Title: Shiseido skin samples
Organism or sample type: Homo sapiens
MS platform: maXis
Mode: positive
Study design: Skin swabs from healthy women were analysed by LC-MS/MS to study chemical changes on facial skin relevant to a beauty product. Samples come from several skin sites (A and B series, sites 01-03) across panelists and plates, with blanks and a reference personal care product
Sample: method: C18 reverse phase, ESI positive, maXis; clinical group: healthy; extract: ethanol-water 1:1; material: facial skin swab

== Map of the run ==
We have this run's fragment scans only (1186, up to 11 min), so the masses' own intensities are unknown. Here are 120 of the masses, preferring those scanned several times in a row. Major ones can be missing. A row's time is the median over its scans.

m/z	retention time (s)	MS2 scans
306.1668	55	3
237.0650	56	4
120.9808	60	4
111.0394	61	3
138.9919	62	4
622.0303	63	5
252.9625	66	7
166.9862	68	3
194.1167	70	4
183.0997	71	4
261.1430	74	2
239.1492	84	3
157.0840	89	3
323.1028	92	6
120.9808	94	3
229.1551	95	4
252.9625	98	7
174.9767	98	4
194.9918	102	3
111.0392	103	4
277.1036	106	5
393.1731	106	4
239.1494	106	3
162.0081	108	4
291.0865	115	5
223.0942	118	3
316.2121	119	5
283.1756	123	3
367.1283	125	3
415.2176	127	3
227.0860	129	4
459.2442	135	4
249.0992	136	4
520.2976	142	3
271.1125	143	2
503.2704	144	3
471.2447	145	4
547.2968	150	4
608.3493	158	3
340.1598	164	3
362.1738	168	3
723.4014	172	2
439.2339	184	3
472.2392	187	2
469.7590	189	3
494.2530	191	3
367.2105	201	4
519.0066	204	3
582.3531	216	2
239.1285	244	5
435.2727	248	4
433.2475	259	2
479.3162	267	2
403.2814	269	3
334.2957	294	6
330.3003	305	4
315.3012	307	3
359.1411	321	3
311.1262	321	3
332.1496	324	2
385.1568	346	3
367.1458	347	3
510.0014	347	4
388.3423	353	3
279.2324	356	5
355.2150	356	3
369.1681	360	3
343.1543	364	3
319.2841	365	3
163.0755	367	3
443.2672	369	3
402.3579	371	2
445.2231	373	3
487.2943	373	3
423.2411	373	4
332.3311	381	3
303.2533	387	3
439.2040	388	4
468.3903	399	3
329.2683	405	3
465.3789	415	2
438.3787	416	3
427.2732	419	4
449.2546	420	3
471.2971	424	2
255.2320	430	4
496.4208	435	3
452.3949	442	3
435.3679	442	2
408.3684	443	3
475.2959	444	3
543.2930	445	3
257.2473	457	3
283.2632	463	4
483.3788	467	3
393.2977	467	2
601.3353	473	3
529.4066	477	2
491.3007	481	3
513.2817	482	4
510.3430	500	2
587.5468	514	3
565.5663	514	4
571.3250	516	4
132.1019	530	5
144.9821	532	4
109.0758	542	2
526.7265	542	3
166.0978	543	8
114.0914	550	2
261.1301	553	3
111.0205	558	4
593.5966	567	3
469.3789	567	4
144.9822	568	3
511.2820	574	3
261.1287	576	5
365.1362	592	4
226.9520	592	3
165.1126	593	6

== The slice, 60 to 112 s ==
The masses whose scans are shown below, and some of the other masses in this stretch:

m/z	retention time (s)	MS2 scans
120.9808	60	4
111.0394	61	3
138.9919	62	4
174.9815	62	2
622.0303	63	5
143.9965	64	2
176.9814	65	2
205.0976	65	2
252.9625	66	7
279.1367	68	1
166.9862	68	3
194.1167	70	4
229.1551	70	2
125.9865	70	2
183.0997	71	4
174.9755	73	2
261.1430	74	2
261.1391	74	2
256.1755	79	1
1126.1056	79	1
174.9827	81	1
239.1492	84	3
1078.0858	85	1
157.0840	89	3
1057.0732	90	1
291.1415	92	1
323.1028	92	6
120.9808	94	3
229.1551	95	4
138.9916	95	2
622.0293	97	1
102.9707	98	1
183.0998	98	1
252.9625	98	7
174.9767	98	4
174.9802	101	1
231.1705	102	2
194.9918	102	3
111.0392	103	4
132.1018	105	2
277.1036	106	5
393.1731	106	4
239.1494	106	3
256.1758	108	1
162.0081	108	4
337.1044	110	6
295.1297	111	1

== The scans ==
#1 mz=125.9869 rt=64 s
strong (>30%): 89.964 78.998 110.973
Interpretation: Likely inorganic or metal-containing ion. This scan alone may not settle the call. (p = 0.65)

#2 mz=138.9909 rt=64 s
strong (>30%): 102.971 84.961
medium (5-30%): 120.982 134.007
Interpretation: Probably not a sample metabolite as such: calcium adduct ion, CaCH7O5+. (p = 0.79)

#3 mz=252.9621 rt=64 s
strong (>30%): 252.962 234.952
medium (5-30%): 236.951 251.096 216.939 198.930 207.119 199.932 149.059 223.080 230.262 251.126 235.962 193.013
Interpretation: Likely inorganic or metal-containing ion. This scan alone may not settle the call. (p = 0.78)

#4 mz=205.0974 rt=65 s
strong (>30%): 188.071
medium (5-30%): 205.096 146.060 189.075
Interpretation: The ion is C11H13N2O2+. (p = 1.00). Likely class: Indoles and derivatives.
Peak assignments:
m/z 146.060 C9H8NO+ (loss of C2H5NO)
m/z 188.071 C11H10NO2+ (loss of NH3)
m/z 205.096 precursor

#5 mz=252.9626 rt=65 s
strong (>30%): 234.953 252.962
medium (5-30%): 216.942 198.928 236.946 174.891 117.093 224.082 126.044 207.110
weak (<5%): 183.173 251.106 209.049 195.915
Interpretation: Likely inorganic or metal-containing ion. (p = 0.80)

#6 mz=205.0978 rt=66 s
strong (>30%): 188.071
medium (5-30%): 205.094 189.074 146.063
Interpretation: Tentatively Tryptophan, NC(Cc1c[nH]c2ccccc12)C(=O)O (C11H12N2O2, [M+H]+). This scan alone may not settle the call. (p = 0.70).
Candidates for C11H12N2O2 [M+H]+, with the chance of each:
Tryptophan, NC(Cc1c[nH]c2ccccc12)C(=O)O: 0.70
none of these: 0.30
Peak assignments:
m/z 188.071 C11H10NO2+ (loss of NH3)

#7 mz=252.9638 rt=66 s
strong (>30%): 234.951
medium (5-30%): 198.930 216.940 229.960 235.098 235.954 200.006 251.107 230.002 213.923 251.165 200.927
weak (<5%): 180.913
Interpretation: Likely inorganic or metal-containing ion. (p = 0.80)

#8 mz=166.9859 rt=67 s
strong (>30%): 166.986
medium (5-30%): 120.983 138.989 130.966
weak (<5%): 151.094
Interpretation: Likely inorganic or metal-containing ion. This scan alone may not settle the call. (p = 0.78)

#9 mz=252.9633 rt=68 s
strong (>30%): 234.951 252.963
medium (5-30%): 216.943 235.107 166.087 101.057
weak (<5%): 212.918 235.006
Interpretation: Likely inorganic or metal-containing ion. (p = 0.80)

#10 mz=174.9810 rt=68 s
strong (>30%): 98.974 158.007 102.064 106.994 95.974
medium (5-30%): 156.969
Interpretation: Likely inorganic or metal-containing ion. This scan alone may not settle the call. (p = 0.75)

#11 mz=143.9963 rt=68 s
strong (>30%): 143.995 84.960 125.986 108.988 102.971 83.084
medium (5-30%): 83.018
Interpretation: Likely inorganic or metal-containing ion. (p = 0.80)

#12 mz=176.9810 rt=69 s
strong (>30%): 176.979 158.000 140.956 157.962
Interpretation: Likely inorganic or metal-containing ion. This scan alone may not settle the call. (p = 0.77)

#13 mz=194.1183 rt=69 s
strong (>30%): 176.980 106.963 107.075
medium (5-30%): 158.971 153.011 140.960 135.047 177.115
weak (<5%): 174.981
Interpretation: Tentative composition C11H16NO2+. This scan alone may not settle the call. Some main peaks are unassigned, so the spectrum may be mixed.

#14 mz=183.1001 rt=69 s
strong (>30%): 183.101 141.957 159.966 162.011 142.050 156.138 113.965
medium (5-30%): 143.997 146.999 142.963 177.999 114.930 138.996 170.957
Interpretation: Likely inorganic or metal-containing ion. This scan alone may not settle the call. (p = 0.78)

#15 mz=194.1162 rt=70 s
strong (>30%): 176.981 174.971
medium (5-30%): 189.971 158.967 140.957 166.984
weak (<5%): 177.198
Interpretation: Tentative composition C11H16NO2+. This scan alone may not settle the call. Some main peaks are unassigned, so the spectrum may be mixed.

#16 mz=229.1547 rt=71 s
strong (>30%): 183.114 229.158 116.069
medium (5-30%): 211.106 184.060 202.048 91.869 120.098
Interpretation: C11H21N2O3+; most likely C11H20N2O3 as [M+H]+. No structure assigned. (p = 0.91). Likely class: Carboxylic acids and derivatives. This scan alone may not settle the call.
Peak assignments:
m/z 116.069 C5H10NO2+
m/z 183.114 C9H15N2O2+ (loss of C2H6O)

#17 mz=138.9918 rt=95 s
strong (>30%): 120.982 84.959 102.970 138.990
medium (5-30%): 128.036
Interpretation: Probably not a sample metabolite as such: calcium adduct ion, CaCH7O5+. (p = 0.79)

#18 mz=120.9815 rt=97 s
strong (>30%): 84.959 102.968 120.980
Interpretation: Likely inorganic or metal-containing ion. (p = 0.80)

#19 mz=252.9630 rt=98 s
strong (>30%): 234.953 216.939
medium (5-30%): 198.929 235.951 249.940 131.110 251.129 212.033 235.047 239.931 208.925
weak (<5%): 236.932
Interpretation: Likely inorganic or metal-containing ion. (p = 0.80)

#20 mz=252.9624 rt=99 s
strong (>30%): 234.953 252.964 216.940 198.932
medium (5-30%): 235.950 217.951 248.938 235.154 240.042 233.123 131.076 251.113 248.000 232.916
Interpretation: Likely inorganic or metal-containing ion. (p = 0.80)

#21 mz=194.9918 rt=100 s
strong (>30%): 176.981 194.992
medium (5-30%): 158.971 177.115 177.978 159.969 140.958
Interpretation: Likely inorganic or metal-containing ion. (p = 0.80)

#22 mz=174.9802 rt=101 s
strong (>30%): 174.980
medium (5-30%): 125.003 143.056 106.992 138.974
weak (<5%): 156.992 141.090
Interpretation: Likely inorganic or metal-containing ion. This scan alone may not settle the call. (p = 0.61)

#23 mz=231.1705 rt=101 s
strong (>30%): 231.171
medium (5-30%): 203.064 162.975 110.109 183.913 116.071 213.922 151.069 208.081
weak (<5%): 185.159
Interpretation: Tentative composition C11H23N2O3+. This scan alone may not settle the call.

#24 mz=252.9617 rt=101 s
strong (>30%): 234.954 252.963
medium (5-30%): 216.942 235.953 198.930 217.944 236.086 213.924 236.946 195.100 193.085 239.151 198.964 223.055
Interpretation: Likely inorganic or metal-containing ion. (p = 0.80)

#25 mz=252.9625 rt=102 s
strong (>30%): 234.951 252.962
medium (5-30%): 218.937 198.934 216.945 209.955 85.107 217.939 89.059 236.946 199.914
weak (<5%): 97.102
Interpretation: Likely inorganic or metal-containing ion. (p = 0.80)

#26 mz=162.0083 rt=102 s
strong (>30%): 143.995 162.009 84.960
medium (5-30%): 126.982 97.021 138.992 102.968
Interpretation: Likely inorganic or metal-containing ion. This scan alone may not settle the call. (p = 0.76)

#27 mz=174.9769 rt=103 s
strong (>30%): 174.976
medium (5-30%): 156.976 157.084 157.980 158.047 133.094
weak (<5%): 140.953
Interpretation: Likely inorganic or metal-containing ion. This scan alone may not settle the call. (p = 0.74)

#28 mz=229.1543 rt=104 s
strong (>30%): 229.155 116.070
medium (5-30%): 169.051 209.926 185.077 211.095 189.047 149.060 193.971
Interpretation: The ion is C11H21N2O3+. This scan alone may not settle the call.

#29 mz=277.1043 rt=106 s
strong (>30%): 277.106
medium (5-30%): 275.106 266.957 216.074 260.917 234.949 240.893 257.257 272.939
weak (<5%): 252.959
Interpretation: The ion is C10H22KO6+. This ion alone may not settle the call.

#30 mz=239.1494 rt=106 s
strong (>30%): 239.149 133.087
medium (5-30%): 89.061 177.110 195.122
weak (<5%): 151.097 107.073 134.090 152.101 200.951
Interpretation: Likely pentaethylene glycol, OCCOCCOCCOCCOCCO (C10H22O6, [M+H]+). (p = 0.83). Likely class: Organooxygen compounds. This scan alone may not settle the call.
Candidates for C10H22O6 [M+H]+, with the chance of each:
pentaethylene glycol, OCCOCCOCCOCCOCCO: 0.83
none of these: 0.17
Peak assignments:
m/z 89.061 C4H9O2+ (*CCOCCO)
m/z 133.087 C6H13O3+ (*CCOCCOCCO)
m/z 151.097 C6H15O4+ (*OCCOCCOCCO)
m/z 195.122 C8H19O5+ (loss of C2H4O)
m/z 239.149 precursor

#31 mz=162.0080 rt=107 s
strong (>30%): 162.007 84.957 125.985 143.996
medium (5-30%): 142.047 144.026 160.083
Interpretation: Likely inorganic or metal-containing ion. (p = 0.80)

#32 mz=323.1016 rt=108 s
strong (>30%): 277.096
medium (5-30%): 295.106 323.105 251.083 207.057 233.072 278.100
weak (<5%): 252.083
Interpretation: Mass differences fit CO to 295.106, CH2O2 to 277.096.

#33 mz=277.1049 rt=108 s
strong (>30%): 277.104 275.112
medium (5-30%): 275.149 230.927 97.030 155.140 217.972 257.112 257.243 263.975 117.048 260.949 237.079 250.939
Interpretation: Appears at about the same time as scan 30, and the two masses fit one molecule, C10H22O6, as [M+H]+ there and [M+K]+ here. That would make the ion C10H22KO6+.

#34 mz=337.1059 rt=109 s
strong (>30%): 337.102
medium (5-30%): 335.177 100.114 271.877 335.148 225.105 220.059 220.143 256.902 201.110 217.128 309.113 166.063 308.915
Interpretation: Mass differences fit CO to 309.113. Fragments with one fitting formula: 100.114 C6H14N+.

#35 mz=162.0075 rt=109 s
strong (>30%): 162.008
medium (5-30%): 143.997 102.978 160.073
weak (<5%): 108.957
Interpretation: Probably not a sample metabolite as such: iron adduct ion, FeC3H10N2O2+. This scan alone may not settle the call. (p = 0.93)

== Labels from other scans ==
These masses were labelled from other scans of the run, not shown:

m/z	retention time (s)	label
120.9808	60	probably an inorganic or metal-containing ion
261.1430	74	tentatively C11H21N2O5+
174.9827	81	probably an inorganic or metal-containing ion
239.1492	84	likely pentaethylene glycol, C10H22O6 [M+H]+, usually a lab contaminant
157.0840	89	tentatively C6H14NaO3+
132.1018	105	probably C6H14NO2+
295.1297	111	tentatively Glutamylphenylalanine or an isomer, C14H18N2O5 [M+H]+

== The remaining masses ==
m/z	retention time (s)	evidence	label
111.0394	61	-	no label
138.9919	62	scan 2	probably a calcium adduct ion
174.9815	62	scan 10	probably an inorganic or metal-containing ion
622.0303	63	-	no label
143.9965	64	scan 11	probably an inorganic or metal-containing ion
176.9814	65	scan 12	probably an inorganic or metal-containing ion
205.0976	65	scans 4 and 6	tentatively Tryptophan, C11H12N2O2 [M+H]+
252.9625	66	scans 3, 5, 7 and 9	probably an inorganic or metal-containing ion
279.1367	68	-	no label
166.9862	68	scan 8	probably an inorganic or metal-containing ion
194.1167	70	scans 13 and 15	tentatively C11H16NO2+ (the spectrum may be mixed)
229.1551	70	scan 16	probably C11H20N2O3 [M+H]+
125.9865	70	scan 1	probably an inorganic or metal-containing ion
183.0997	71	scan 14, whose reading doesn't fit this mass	no label
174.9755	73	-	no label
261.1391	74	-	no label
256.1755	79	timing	probably [M+NH4]+ of the molecule that gives 239.1492 (likely pentaethylene glycol), usually a lab contaminant
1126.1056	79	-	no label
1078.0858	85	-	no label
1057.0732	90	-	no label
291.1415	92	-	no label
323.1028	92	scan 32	no label
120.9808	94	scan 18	probably an inorganic or metal-containing ion
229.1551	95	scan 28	probably C11H21N2O3+
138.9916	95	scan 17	probably a calcium adduct ion
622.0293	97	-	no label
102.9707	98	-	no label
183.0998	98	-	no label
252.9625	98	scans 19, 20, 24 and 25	probably an inorganic or metal-containing ion
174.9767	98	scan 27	probably an inorganic or metal-containing ion
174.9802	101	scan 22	probably an inorganic or metal-containing ion
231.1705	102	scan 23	tentatively C11H23N2O3+
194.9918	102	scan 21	probably an inorganic or metal-containing ion
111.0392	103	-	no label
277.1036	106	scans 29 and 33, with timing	probably [M+K]+ of the molecule that gives 239.1494 (likely pentaethylene glycol), usually a lab contaminant
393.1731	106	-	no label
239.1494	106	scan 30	likely pentaethylene glycol, C10H22O6 [M+H]+, usually a lab contaminant
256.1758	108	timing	probably [M+NH4]+ of the molecule that gives 239.1494 (likely pentaethylene glycol), usually a lab contaminant
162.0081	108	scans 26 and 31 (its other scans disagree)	probably an inorganic or metal-containing ion
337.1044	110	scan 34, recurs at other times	no label (perhaps background, or a peak's tail)

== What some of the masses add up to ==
- At 84 s, 2 masses probably come from one molecule, likely pentaethylene glycol (C10H22O6), usually a lab contaminant: 239.1492 [M+H]+ and 256.1755 [M+NH4]+.
- At 106 s, 3 masses probably come from one molecule, likely pentaethylene glycol (C10H22O6), usually a lab contaminant: 239.1494 [M+H]+, 256.1758 [M+NH4]+ and 277.1036 [M+K]+.